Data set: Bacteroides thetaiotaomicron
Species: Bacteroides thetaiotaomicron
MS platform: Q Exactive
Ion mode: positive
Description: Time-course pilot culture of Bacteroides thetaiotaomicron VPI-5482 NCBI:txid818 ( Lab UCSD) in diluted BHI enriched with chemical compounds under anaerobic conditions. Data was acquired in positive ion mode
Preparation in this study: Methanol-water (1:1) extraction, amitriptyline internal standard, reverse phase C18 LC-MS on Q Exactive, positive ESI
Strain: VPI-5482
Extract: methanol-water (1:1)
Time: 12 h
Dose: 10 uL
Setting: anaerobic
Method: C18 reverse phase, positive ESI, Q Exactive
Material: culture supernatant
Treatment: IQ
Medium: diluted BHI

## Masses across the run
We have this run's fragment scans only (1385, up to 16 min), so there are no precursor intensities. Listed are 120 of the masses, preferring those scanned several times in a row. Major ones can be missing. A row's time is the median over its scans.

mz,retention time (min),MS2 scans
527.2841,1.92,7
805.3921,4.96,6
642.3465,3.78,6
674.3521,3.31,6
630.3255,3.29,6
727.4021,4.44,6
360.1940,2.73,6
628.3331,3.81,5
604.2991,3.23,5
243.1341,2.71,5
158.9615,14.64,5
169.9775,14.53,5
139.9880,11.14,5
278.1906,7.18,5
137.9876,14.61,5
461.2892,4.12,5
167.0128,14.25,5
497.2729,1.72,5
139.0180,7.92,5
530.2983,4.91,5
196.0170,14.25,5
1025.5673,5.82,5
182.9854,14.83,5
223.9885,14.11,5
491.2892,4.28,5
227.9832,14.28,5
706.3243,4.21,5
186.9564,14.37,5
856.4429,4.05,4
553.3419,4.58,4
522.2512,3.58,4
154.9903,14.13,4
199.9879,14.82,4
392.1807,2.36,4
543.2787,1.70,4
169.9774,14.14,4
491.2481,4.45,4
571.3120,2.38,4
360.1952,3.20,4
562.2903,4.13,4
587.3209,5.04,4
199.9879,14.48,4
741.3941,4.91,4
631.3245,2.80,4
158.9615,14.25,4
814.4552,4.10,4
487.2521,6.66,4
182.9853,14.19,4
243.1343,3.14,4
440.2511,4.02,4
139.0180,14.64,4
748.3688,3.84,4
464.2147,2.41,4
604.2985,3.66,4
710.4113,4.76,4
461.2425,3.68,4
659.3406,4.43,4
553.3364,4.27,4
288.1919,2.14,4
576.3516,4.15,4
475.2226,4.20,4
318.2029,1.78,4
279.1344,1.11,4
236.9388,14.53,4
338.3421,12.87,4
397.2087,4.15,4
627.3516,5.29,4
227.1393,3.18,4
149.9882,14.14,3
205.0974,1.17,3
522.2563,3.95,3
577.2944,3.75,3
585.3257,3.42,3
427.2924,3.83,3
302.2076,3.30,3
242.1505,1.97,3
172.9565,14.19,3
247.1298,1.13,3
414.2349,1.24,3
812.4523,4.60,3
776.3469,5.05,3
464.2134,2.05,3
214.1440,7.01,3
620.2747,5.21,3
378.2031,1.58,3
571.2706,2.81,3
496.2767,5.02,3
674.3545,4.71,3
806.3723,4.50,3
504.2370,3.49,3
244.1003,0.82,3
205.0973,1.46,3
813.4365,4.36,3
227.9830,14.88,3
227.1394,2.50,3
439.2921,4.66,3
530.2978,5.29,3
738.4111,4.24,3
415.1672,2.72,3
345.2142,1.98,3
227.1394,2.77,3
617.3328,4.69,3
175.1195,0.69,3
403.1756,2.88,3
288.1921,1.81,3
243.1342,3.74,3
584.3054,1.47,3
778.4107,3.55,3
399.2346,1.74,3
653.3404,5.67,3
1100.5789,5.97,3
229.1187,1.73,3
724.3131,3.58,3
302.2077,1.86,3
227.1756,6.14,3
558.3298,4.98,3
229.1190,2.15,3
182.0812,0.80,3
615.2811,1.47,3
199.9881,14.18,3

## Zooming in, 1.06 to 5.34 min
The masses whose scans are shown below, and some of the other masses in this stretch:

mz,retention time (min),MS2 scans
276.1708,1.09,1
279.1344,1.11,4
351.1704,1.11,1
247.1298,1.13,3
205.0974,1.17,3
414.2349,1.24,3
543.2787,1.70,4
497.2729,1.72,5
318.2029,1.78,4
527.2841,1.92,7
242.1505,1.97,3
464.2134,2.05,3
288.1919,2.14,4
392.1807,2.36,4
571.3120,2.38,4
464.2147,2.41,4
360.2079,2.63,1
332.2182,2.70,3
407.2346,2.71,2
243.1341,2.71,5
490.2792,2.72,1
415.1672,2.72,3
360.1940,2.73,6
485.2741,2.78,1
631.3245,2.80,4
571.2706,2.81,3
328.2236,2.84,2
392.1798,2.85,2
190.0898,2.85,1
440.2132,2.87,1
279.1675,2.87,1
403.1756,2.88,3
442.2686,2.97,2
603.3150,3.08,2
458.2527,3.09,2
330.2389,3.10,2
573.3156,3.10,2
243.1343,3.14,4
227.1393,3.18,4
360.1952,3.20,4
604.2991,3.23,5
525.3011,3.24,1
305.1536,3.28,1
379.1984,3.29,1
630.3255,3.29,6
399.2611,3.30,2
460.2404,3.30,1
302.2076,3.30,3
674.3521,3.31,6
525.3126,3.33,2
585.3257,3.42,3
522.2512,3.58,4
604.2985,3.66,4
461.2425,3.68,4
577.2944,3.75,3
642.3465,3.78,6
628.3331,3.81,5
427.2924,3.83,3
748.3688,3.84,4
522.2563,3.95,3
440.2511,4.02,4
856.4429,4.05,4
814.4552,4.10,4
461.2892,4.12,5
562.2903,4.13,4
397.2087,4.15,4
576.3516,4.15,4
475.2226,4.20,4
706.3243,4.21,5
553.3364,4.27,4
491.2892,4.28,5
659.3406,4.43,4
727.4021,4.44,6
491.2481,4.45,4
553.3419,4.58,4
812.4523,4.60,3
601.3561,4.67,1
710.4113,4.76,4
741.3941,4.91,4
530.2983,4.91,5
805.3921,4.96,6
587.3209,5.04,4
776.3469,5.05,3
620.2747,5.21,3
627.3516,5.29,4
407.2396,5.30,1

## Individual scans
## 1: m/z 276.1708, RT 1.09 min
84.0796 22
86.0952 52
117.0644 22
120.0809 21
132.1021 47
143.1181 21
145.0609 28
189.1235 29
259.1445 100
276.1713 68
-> Ion formula C15H22N3O2+; adduct and structure open. Class: Carboxylic acids and derivatives.
Annotated peaks:
m/z 120.0809 C8H10N+ (C7H12N2O2 lost)
m/z 132.1021 C6H14NO2+ (C9H8N2 lost)
m/z 143.1181 C7H15N2O+ (C8H7NO lost)
m/z 259.1445 C15H19N2O2+ (NH3 lost)
m/z 276.1713 C15H22N3O2+ precursor
Possible structures for C15H21N3O2 [M+H]+ (probability):
3-(4-aminobutyl)-6-benzylpiperazine-2,5-dione, NCCCCC1NC(=O)C(Cc2ccccc2)NC1=O (0.11)
other (0.89)

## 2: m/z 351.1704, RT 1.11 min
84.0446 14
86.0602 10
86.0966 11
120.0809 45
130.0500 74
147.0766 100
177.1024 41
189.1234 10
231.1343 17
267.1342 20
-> Ion C21H23N2O3+; neutral C21H22N2O3, RDBE 12; structure open.
Annotated peaks:
m/z 84.0446 C4H6NO+
m/z 86.0602 C4H8NO+
m/z 86.0966 C5H12N+
m/z 120.0809 C8H10N+
m/z 130.0500 C5H8NO3+
m/z 147.0766 C5H11N2O3+
m/z 177.1024 C10H13N2O+ (C11H10O2 lost)

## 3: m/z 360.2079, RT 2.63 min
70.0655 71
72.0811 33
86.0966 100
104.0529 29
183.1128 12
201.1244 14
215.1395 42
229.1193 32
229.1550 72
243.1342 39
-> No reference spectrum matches. No formula scored well. Small ions: 86.0966 C5H12N+, 72.0811 C4H10N+, 70.0655 C4H8N+. Commonly read as 86.0966 (leucine or isoleucine immonium), 70.0655 (proline immonium), though other structures fit.

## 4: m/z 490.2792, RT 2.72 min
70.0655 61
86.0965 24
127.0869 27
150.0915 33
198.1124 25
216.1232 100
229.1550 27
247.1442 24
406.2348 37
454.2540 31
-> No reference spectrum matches. No formula scored well. Small ions: 150.0915 C9H12NO+, 127.0869 C6H11N2O+, 86.0965 C5H12N+, 70.0655 C4H8N+. Commonly read as 86.0965 (leucine or isoleucine immonium), 70.0655 (proline immonium), though other structures fit.

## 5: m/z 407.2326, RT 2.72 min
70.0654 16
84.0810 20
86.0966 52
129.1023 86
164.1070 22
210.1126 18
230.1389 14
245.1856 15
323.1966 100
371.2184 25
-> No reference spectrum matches. Ranked ion formulas (unconfirmed): C17H35N4O5S+ 0.31. Small ions: 164.1070 C10H14NO+, 129.1023 C6H13N2O+, 86.0966 C5H12N+, 84.0810 C5H10N+, 70.0654 C4H8N+. Commonly read as 86.0966 (leucine or isoleucine immonium), 84.0810 (lysine or pipecolate immonium), 70.0654 (proline immonium), though other structures fit.

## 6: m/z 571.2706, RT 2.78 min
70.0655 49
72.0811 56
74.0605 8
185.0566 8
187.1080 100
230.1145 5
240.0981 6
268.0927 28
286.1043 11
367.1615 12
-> Best ion formula, uncertain: C24H39N6O10+.
Annotated peaks:
m/z 70.0655 C4H8N+
m/z 72.0811 C4H10N+
m/z 74.0605 C3H8NO+
m/z 187.1080 C8H15N2O3+
m/z 230.1145 C9H16N3O4+
m/z 240.0981 C10H14N3O4+
m/z 268.0927 C11H14N3O5+
m/z 286.1043 C11H16N3O6+
m/z 367.1615 C16H23N4O6+

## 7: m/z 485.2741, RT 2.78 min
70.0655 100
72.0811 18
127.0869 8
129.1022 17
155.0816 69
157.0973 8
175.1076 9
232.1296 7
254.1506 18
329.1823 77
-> Best ion formula, uncertain: C21H37N6O7+. A better scan would help confirm this.
Annotated peaks:
m/z 70.0655 C4H8N+
m/z 72.0811 C4H10N+
m/z 127.0869 C6H11N2O+
m/z 129.1022 C6H13N2O+
m/z 155.0816 C7H11N2O2+
m/z 157.0973 C7H13N2O2+
m/z 175.1076 C7H15N2O3+
m/z 232.1296 C9H18N3O4+
m/z 254.1506 C12H20N3O3+
m/z 329.1823 C14H25N4O5+ (C7H12N2O2 lost)

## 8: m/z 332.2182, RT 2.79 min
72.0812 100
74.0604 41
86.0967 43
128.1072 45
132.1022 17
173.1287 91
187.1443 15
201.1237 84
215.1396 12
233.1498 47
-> C15H30N3O5+; most likely C15H29N3O5 as [M+H]+. No structure assigned.
Annotated peaks:
m/z 72.0812 C4H10N+
m/z 74.0604 C3H8NO+
m/z 86.0967 C5H12N+
m/z 128.1072 C7H14NO+
m/z 132.1022 C6H14NO2+
m/z 173.1287 C8H17N2O2+ (C7H13NO3 lost)
m/z 187.1443 C9H19N2O2+ (C6H11NO3 lost)
m/z 201.1237 C9H17N2O3+ (C6H13NO2 lost)
m/z 215.1396 C10H19N2O3+ (C5H11NO2 lost)
m/z 233.1498 C10H21N2O4+ (C5H9NO lost)
Possible structures for C15H29N3O5 [M+H]+ (probability):
Thr-Val-Leu, CC(C)CC(NC(=O)C(NC(=O)C(N)C(C)O)C(C)C)C(=O)O (0.20)
Thr-Val-Ile, CCC(C)C(NC(=O)C(NC(=O)C(N)C(C)O)C(C)C)C(=O)O (0.14)
other (0.66)

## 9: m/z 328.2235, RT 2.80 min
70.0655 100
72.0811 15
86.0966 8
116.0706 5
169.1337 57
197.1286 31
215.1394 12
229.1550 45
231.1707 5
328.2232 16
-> [M+H]+ of C16H29N3O4; a weak lead is Diprotin B, CC(C)CC(NC(=O)C1CCCN1C(=O)C(N)C(C)C)C(=O)O or something close to it. Class: Carboxylic acids and derivatives.
Annotated peaks:
m/z 70.0655 C4H8N+
m/z 72.0811 C4H10N+
m/z 86.0966 C5H12N+
m/z 116.0706 C5H10NO2+
m/z 169.1337 C9H17N2O+ (C7H13NO3 lost)
m/z 197.1286 C10H17N2O2+ (C6H13NO2 lost)
m/z 215.1394 C10H19N2O3+ (C6H11NO lost)
m/z 229.1550 C11H21N2O3+ (C5H9NO lost)
m/z 231.1707 C11H23N2O3+ (C5H7NO lost)
m/z 328.2232 C16H30N3O4+ precursor
Possible structures for C16H29N3O4 [M+H]+ (probability):
Diprotin B, CC(C)CC(NC(=O)C1CCCN1C(=O)C(N)C(C)C)C(=O)O (0.30)
CCC(C)C(NC(=O)C1CCCN1C(=O)C(N)C(C)C)C(=O)O (0.11)
other (0.59)

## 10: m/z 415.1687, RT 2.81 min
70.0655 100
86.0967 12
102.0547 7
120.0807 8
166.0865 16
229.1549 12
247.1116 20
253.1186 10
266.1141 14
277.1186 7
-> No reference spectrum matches. No formula scored well. Small ions: 166.0865 C9H12NO2+, 120.0807 C8H10N+, 102.0547 C4H8NO2+, 86.0967 C5H12N+, 70.0655 C4H8N+. Commonly read as 70.0655 (proline immonium), though other structures fit.

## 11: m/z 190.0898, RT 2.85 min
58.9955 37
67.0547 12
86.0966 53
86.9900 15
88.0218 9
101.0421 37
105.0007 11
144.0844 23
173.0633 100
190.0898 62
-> [M+H]+ of C8H15NO2S; best candidate, uncertain: 2-(2-methylpropyl)-1,3-thiazolidine-4-carboxylic acid, CC(C)CC1NC(C(=O)O)CS1. Class: Carboxylic acids and derivatives.
Annotated peaks:
m/z 58.9955 C2H3S+ (C6H13NO2 lost)
m/z 67.0547 C5H7+ (C3H9NO2S lost)
m/z 86.0966 C5H12N+ (C3H4O2S lost)
m/z 86.9900 C3H3OS+ (C5H13NO lost)
m/z 88.0218 C3H6NS+ (C5H10O2 lost)
m/z 101.0421 C5H9S+ (C3H7NO2 lost)
m/z 105.0007 C3H5O2S+ (C5H11N lost)
m/z 144.0844 C7H14NS+ (CH2O2 lost)
m/z 173.0633 C8H13O2S+ (NH3 lost)
m/z 190.0898 C8H16NO2S+ precursor
Possible structures for C8H15NO2S [M+H]+ (probability):
2-(2-methylpropyl)-1,3-thiazolidine-4-carboxylic acid, CC(C)CC1NC(C(=O)O)CS1 (0.66)
2-butan-2-yl-1,3-thiazolidine-4-carboxylic acid, CCC(C)C1NC(C(=O)O)CS1 (0.05)
other (0.29)

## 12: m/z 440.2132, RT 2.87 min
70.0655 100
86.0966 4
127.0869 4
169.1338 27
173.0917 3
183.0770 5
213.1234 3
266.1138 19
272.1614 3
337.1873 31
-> C19H30N5O7+; most likely C19H29N5O7 as [M+H]+. No structure assigned. Class: Polypeptides. A better scan would help confirm this.
Annotated peaks:
m/z 70.0655 C4H8N+
m/z 169.1338 C9H17N2O+
m/z 183.0770 C8H11N2O3+
m/z 266.1138 C12H16N3O4+ (C7H14N2O3 lost)
m/z 337.1873 C16H25N4O4+ (C3H5NO3 lost)
Possible structures for C19H29N5O7 [M+H]+ (probability):
CC(C)C(NC(=O)C1CCCN1C(=O)CNC(=O)C1CCC(=O)N1)C(=O)NCC(=O)O (in silico) (0.18)
other (0.82)

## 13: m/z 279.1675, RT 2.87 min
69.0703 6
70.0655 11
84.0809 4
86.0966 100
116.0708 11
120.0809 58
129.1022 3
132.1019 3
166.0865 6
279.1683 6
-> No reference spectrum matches. Ranked ion formulas (unconfirmed): C10H23N4O5+ 0.14. Small ions: 116.0708 C5H10NO2+, 86.0966 C5H12N+, 70.0655 C4H8N+, 69.0703 C5H9+. Commonly read as 86.0966 (leucine or isoleucine immonium), though other structures fit.

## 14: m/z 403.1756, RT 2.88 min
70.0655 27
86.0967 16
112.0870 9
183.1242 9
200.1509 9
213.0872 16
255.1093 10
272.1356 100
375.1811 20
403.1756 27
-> Best ion formula, uncertain: C15H27N6O5S+.
Annotated peaks:
m/z 70.0655 C4H8N+
m/z 86.0967 C5H12N+
m/z 112.0870 C5H10N3+
m/z 183.1242 C8H15N4O+
m/z 200.1509 C8H18N5O+
m/z 213.0872 C9H13N2O4+ (C6H14N4OS lost)
m/z 255.1093 C10H15N4O4+ (C5H12N2OS lost)
m/z 272.1356 C10H18N5O4+ (C5H9NOS lost)
m/z 375.1811 C14H27N6O4S+ (CO lost)
m/z 403.1756 C15H27N6O5S+ precursor
Possible structures for C15H28N6O6S [M+H-H2O]+ (probability):
Arg-Asp-Met, CSCCC(NC(=O)C(CC(=O)O)NC(=O)C(N)CCCN=C(N)N)C(=O)O (0.47)
other (0.53)

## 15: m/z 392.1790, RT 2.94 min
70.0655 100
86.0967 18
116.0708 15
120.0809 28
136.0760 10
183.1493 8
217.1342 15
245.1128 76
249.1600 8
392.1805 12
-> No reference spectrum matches. No formula scored well. Small ions: 136.0760 C8H10NO+, 120.0809 C8H10N+, 116.0708 C5H10NO2+, 86.0967 C5H12N+, 70.0655 C4H8N+. Commonly read as 120.0809 (phenylalanine immonium), 86.0967 (leucine or isoleucine immonium), 70.0655 (proline immonium), though other structures fit.

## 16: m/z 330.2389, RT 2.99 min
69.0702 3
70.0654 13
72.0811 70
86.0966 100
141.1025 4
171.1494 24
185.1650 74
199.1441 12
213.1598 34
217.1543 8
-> [M+H]+ of C16H31N3O4; a weak lead is Val-Val-Ile, CCC(C)C(NC(=O)C(NC(=O)C(N)C(C)C)C(C)C)C(=O)O or something close to it. Class: Polypeptides.
Annotated peaks:
m/z 70.0654 C4H8N+
m/z 72.0811 C4H10N+
m/z 86.0966 C5H12N+
m/z 171.1494 C9H19N2O+ (C7H13NO3 lost)
m/z 185.1650 C10H21N2O+ (C6H11NO3 lost)
m/z 199.1441 C10H19N2O2+ (C6H13NO2 lost)
m/z 213.1598 C11H21N2O2+ (C5H11NO2 lost)
m/z 217.1543 C10H21N2O3+ (C6H11NO lost)
Possible structures for C16H31N3O4 [M+H]+ (probability):
Val-Val-Ile, CCC(C)C(NC(=O)C(NC(=O)C(N)C(C)C)C(C)C)C(=O)O (0.21)
Val-Ile-Val, CCC(C)C(NC(=O)C(N)C(C)C)C(=O)NC(C(=O)O)C(C)C (0.13)
other (0.66)

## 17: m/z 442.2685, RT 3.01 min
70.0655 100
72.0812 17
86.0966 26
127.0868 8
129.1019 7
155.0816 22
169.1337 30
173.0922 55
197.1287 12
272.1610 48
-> [M+H]+ of C20H35N5O6; a weak lead is CCC(C)C(N)C(=O)N1CCCC1C(=O)NCC(=O)NC(C(=O)NCC(=O)O)C(C)C or something close to it. Class: Polypeptides.
Annotated peaks:
m/z 70.0655 C4H8N+
m/z 72.0812 C4H10N+
m/z 86.0966 C5H12N+
m/z 127.0868 C6H11N2O+
m/z 129.1019 C6H13N2O+
m/z 155.0816 C7H11N2O2+
m/z 169.1337 C9H17N2O+
m/z 173.0922 C7H13N2O3+
m/z 197.1287 C10H17N2O2+
m/z 272.1610 C12H22N3O4+ (C8H14N2O2 lost)

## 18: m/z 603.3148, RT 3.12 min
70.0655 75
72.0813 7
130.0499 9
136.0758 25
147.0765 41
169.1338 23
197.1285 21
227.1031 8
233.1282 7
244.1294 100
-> Likely CC(C)C(N)C(=O)N1CCCC1C(=O)NC(Cc1ccc(O)cc1)C(=O)N1CCCC1C(=O)NC(CCC(N)=O)C(=O)O or a close isomer (C29H42N6O8, [M+H]+). Class: Polypeptides.
Annotated peaks:
m/z 70.0655 C4H8N+
m/z 72.0813 C4H10N+
m/z 130.0499 C5H8NO3+
m/z 136.0758 C8H10NO+
m/z 147.0765 C5H11N2O3+
m/z 169.1338 C9H17N2O+
m/z 197.1285 C10H17N2O2+
m/z 227.1031 C10H15N2O4+
m/z 233.1282 C13H17N2O2+
m/z 244.1294 C10H18N3O4+

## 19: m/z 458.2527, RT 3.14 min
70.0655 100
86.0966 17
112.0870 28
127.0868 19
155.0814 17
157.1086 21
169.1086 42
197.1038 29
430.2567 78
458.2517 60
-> Best ion formula, uncertain: C22H32N7O4+. Class: Carboxylic acids and derivatives.
Annotated peaks:
m/z 70.0655 C4H8N+
m/z 86.0966 C5H12N+
m/z 112.0870 C5H10N3+
m/z 127.0868 C6H11N2O+
m/z 155.0814 C7H11N2O2+
m/z 157.1086 C6H13N4O+
m/z 169.1086 C7H13N4O+
m/z 197.1038 C8H13N4O2+
m/z 430.2567 C21H32N7O3+ (CO lost)
m/z 458.2517 C22H32N7O4+ precursor
Possible structures for C22H31N7O4 [M+H]+ (probability):
N=C(N)NCCCC1NC(=O)CNC(=O)C2CCCN2C(=O)C(Cc2ccccc2)NC1=O (in silico) (0.08)
N=C(N)NCCCC1NC(=O)C(Cc2ccccc2)NC(=O)C2CCCN2C(=O)CNC1=O (in silico) (0.04)
other (0.88)

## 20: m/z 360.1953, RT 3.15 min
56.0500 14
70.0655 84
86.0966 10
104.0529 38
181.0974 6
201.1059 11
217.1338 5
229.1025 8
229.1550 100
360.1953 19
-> C16H30N3O4S+; most likely C16H29N3O4S as [M+H]+. No structure assigned. Class: Carboxylic acids and derivatives.
Annotated peaks:
m/z 56.0500 C3H6N+
m/z 70.0655 C4H8N+
m/z 86.0966 C5H12N+
m/z 104.0529 C4H10NS+
m/z 181.0974 C9H13N2O2+ (C7H17NO2S lost)
m/z 201.1059 C9H17N2OS+ (C7H13NO3 lost)
m/z 217.1338 C13H17N2O+
m/z 229.1550 C11H21N2O3+ (C5H9NOS lost)
m/z 360.1953 C16H30N3O4S+ precursor
Possible structures for C16H29N3O4S [M+H]+ (probability):
Met-Pro-Leu, CSCCC(N)C(=O)N1CCCC1C(=O)NC(CC(C)C)C(=O)O (0.20)
Met-Pro-Ile, CCC(C)C(NC(=O)C1CCCN1C(=O)C(N)CCSC)C(=O)O (0.17)
other (0.63)

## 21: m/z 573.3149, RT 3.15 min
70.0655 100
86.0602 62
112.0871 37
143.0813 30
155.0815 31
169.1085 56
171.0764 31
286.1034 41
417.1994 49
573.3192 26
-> [M+H]+ of C27H40N8O6; a weak lead is NC(N)=NCCCC(N)C(=O)NCC(=O)N1CCCC1C(=O)NC(Cc1ccccc1)C(=O)N1CCCC1C(=O)O or something close to it.
Annotated peaks:
m/z 70.0655 C4H8N+
m/z 86.0602 C4H8NO+
m/z 112.0871 C5H10N3+
m/z 143.0813 C6H11N2O2+
m/z 155.0815 C7H11N2O2+
m/z 169.1085 C7H13N4O+
m/z 171.0764 C7H11N2O3+
m/z 286.1034 C11H16N3O6+
m/z 417.1994 C18H25N8O4+ (C9H16O2 lost)
m/z 573.3192 C27H41N8O6+ precursor
Possible structures for C27H40N8O6 [M+H]+ (probability):
NC(N)=NCCCC(N)C(=O)NCC(=O)N1CCCC1C(=O)NC(Cc1ccccc1)C(=O)N1CCCC1C(=O)O (0.42)
other (0.58)

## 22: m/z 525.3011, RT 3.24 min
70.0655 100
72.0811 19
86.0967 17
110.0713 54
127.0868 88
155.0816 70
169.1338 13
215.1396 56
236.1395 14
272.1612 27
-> Best ion formula, uncertain: C24H41N6O7+.
Annotated peaks:
m/z 70.0655 C4H8N+
m/z 72.0811 C4H10N+
m/z 86.0967 C5H12N+
m/z 110.0713 C5H8N3+
m/z 127.0868 C6H11N2O+
m/z 155.0816 C7H11N2O2+
m/z 169.1338 C9H17N2O+
m/z 215.1396 C10H19N2O3+
m/z 236.1395 C12H18N3O2+
m/z 272.1612 C12H22N3O4+

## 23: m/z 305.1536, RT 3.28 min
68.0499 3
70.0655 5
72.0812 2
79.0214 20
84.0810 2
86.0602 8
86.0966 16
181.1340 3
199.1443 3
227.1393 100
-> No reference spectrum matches. Ranked ion formulas (unconfirmed): C13H25N2O4S+ 0.76. If right, neutral C13H24N2O4S, [M+H]+. Under C13H25N2O4S+: peaks explained: 227.1393 C11H19N2O3+, 86.0966 C5H12N+, 86.0602 C4H8NO+, 79.0214 C2H7OS+, 70.0655 C4H8N+.

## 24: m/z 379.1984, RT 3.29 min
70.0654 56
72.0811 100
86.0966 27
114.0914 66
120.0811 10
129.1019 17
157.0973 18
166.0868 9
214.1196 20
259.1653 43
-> [M+H]+ of C18H26N4O5; a weak lead is Val-Asn-Phe, CC(C)C(N)C(=O)NC(CC(N)=O)C(=O)NC(Cc1ccccc1)C(=O)O or something close to it. A better scan would help confirm this.
Annotated peaks:
m/z 70.0654 C4H8N+
m/z 72.0811 C4H10N+
m/z 86.0966 C5H12N+
m/z 114.0914 C6H12NO+
m/z 120.0811 C8H10N+
m/z 129.1019 C6H13N2O+
m/z 157.0973 C7H13N2O2+
m/z 166.0868 C9H12NO2+
m/z 214.1196 C9H16N3O3+ (C9H11NO2 lost)
m/z 259.1653 C12H23N2O4+ (C6H4N2O lost)

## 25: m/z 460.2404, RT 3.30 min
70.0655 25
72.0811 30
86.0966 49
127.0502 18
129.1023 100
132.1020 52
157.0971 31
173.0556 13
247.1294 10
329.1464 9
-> C19H34N5O8+; most likely C19H33N5O8 as [M+H]+. No structure assigned.
Annotated peaks:
m/z 70.0655 C4H8N+
m/z 72.0811 C4H10N+
m/z 86.0966 C5H12N+
m/z 127.0502 C5H7N2O2+
m/z 129.1023 C6H13N2O+
m/z 132.1020 C6H14NO2+
m/z 157.0971 C7H13N2O2+
m/z 173.0556 C6H9N2O4+
m/z 247.1294 C10H19N2O5+
m/z 329.1464 C13H21N4O6+ (C6H13NO2 lost)
Possible structures for C19H33N5O8 [M+H]+ (probability):
CC(C)CC(NC(=O)C(CC(=O)O)NC(=O)CNC(=O)C(NC(=O)CN)C(C)C)C(=O)O (in silico) (0.12)
other (0.88)

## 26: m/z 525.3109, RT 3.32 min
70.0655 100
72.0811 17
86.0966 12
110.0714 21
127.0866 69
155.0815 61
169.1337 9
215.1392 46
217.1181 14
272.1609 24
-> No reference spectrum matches. Ranked ion formulas (unconfirmed): C26H45N4O5S+ 0.21. Small ions: 169.1337 C9H17N2O+, 155.0815 C7H11N2O2+, 127.0866 C6H11N2O+, 110.0714 C5H8N3+, 86.0966 C5H12N+, 72.0811 C4H10N+, 70.0655 C4H8N+. Commonly read as 110.0714 (histidine immonium), 70.0655 (proline immonium), though other structures fit.

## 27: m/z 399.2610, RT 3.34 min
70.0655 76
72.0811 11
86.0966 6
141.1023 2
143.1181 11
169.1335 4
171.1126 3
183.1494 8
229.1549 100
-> [M+H]+ of C19H34N4O5; a weak lead is CCC(C)C(NC(=O)C1CCCN1C(=O)C(NC(=O)C(C)N)C(C)C)C(=O)O or something close to it.
Annotated peaks:
m/z 70.0655 C4H8N+
m/z 72.0811 C4H10N+
m/z 86.0966 C5H12N+
m/z 143.1181 C7H15N2O+
m/z 183.1494 C10H19N2O+
m/z 229.1549 C11H21N2O3+ (C8H14N2O2 lost)
Possible structures for C19H34N4O5 [M+H]+ (probability):
CCC(C)C(NC(=O)C1CCCN1C(=O)C(NC(=O)C(C)N)C(C)C)C(=O)O (0.36)
CC(C)CC(NC(=O)C1CCCN1C(=O)C(NC(=O)C(C)N)C(C)C)C(=O)O (in silico) (0.03)
other (0.61)

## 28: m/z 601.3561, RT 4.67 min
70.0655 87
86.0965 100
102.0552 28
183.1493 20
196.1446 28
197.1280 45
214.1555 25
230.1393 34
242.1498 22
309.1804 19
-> C27H49N6O9+; most likely C27H48N6O9 as [M+H]+. No structure assigned. Class: Carboxylic acids and derivatives.
Annotated peaks:
m/z 70.0655 C4H8N+
m/z 86.0965 C5H12N+
m/z 102.0552 C4H8NO2+
m/z 183.1493 C10H19N2O+
m/z 196.1446 C10H18N3O+
m/z 197.1280 C10H17N2O2+
m/z 214.1555 C10H20N3O2+
m/z 242.1498 C11H20N3O3+
m/z 309.1804 C16H25N2O4+

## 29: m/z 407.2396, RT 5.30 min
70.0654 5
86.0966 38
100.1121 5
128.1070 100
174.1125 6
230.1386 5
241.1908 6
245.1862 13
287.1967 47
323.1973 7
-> C18H35N2O8+ fits the precursor's mass; [M+H]+ of C18H34N2O8. Structure not assigned.
Annotated peaks:
m/z 70.0654 C4H8N+
m/z 86.0966 C5H12N+
m/z 100.1121 C6H14N+
m/z 128.1070 C7H14NO+
m/z 174.1125 C8H16NO3+
m/z 230.1386 C11H20NO4+ (C7H15NO4 lost)
m/z 241.1908 C13H25N2O2+ (C5H10O6 lost)
m/z 245.1862 C12H25N2O3+ (C6H10O5 lost)
m/z 287.1967 C14H27N2O4+ (C4H8O4 lost)
m/z 323.1973 C17H27N2O4+

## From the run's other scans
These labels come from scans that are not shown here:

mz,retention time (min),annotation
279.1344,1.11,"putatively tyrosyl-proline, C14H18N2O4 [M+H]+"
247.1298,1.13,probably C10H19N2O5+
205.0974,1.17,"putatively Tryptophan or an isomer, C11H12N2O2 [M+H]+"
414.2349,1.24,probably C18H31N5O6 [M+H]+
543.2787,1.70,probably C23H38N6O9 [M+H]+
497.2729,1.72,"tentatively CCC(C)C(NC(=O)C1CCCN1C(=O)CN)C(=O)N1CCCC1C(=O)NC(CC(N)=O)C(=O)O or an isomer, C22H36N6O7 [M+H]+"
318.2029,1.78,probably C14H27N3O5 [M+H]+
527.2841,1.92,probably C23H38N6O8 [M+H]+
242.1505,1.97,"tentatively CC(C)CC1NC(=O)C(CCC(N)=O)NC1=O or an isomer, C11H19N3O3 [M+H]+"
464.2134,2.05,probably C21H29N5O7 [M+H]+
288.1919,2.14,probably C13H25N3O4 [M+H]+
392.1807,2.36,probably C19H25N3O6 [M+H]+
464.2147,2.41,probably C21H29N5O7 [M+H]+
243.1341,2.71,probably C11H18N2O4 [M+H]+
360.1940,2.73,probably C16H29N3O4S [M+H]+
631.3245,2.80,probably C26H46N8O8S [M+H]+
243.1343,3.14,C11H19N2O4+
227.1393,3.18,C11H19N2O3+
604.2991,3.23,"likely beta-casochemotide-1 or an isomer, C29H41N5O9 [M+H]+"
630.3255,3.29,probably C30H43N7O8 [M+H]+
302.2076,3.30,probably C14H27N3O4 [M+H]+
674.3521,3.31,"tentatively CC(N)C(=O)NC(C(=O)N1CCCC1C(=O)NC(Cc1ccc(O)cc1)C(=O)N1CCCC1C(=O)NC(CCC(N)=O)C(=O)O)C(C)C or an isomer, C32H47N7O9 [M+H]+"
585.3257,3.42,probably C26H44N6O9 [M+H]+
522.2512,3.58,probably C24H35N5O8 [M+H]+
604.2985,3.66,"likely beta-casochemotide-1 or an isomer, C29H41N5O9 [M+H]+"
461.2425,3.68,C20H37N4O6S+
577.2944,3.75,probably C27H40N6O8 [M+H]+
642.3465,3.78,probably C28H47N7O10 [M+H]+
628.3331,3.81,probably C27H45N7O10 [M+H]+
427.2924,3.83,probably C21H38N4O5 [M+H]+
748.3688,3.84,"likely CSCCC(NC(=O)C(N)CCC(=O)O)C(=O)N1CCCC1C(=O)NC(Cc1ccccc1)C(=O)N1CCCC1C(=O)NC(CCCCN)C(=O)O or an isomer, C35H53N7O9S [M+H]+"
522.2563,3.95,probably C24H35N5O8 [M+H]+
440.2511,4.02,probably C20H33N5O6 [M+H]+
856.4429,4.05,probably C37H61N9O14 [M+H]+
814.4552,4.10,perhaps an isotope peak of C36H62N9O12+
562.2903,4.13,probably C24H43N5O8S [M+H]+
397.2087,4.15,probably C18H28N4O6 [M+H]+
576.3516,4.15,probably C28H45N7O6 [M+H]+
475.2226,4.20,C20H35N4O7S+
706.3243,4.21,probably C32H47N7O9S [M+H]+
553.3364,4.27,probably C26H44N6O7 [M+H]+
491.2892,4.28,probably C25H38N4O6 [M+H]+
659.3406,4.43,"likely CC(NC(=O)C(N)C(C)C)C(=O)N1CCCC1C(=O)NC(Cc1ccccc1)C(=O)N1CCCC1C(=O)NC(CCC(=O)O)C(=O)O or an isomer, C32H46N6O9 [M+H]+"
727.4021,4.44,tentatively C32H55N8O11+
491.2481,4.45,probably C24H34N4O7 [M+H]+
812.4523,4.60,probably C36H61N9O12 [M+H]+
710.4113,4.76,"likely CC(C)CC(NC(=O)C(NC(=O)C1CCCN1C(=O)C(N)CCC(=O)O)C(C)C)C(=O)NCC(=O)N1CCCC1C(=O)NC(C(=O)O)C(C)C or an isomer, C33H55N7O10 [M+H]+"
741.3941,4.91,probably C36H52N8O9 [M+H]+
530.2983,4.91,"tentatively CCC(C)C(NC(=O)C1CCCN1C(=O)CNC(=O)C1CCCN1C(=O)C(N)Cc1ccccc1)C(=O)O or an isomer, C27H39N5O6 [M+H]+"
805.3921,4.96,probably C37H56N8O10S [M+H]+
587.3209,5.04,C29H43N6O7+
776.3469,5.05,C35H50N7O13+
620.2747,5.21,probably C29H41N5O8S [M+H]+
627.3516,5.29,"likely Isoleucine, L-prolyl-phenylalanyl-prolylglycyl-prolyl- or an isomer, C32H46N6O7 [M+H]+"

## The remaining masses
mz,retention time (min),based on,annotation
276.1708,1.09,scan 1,C15H22N3O2+
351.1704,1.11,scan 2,C21H23N2O3+
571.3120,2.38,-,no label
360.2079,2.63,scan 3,no label
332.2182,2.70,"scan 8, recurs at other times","probably C15H29N3O5 [M+H]+ (perhaps background, or a peak's tail)"
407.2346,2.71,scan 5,no label
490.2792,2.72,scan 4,no label
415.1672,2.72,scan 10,no label
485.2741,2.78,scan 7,tentatively C21H37N6O7+
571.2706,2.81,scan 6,tentatively C24H39N6O10+
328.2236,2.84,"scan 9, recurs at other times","tentatively Diprotin B or an isomer, C16H29N3O4 [M+H]+ (perhaps background, or a peak's tail)"
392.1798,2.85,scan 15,no label
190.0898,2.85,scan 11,"tentatively 2-(2-methylpropyl)-1,3-thiazolidine-4-carboxylic acid, C8H15NO2S [M+H]+"
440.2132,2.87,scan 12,probably C19H29N5O7 [M+H]+
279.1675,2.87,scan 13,no label
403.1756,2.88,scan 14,tentatively C15H27N6O5S+
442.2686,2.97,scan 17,"tentatively CCC(C)C(N)C(=O)N1CCCC1C(=O)NCC(=O)NC(C(=O)NCC(=O)O)C(C)C or an isomer, C20H35N5O6 [M+H]+"
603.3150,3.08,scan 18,"likely CC(C)C(N)C(=O)N1CCCC1C(=O)NC(Cc1ccc(O)cc1)C(=O)N1CCCC1C(=O)NC(CCC(N)=O)C(=O)O or an isomer, C29H42N6O8 [M+H]+"
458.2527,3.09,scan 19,tentatively C22H32N7O4+
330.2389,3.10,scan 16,"tentatively Val-Val-Ile or an isomer, C16H31N3O4 [M+H]+"
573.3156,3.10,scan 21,"tentatively NC(N)=NCCCC(N)C(=O)NCC(=O)N1CCCC1C(=O)NC(Cc1ccccc1)C(=O)N1CCCC1C(=O)O or an isomer, C27H40N8O6 [M+H]+"
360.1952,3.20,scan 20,probably C16H29N3O4S [M+H]+
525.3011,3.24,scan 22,tentatively C24H41N6O7+
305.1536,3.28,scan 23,no label
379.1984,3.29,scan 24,"tentatively Val-Asn-Phe or an isomer, C18H26N4O5 [M+H]+"
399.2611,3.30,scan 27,"tentatively CCC(C)C(NC(=O)C1CCCN1C(=O)C(NC(=O)C(C)N)C(C)C)C(=O)O or an isomer, C19H34N4O5 [M+H]+"
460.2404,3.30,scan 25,probably C19H33N5O8 [M+H]+
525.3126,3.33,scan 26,no label
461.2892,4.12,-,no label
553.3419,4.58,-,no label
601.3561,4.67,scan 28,probably C27H48N6O9 [M+H]+
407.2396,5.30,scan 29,probably C18H34N2O8 [M+H]+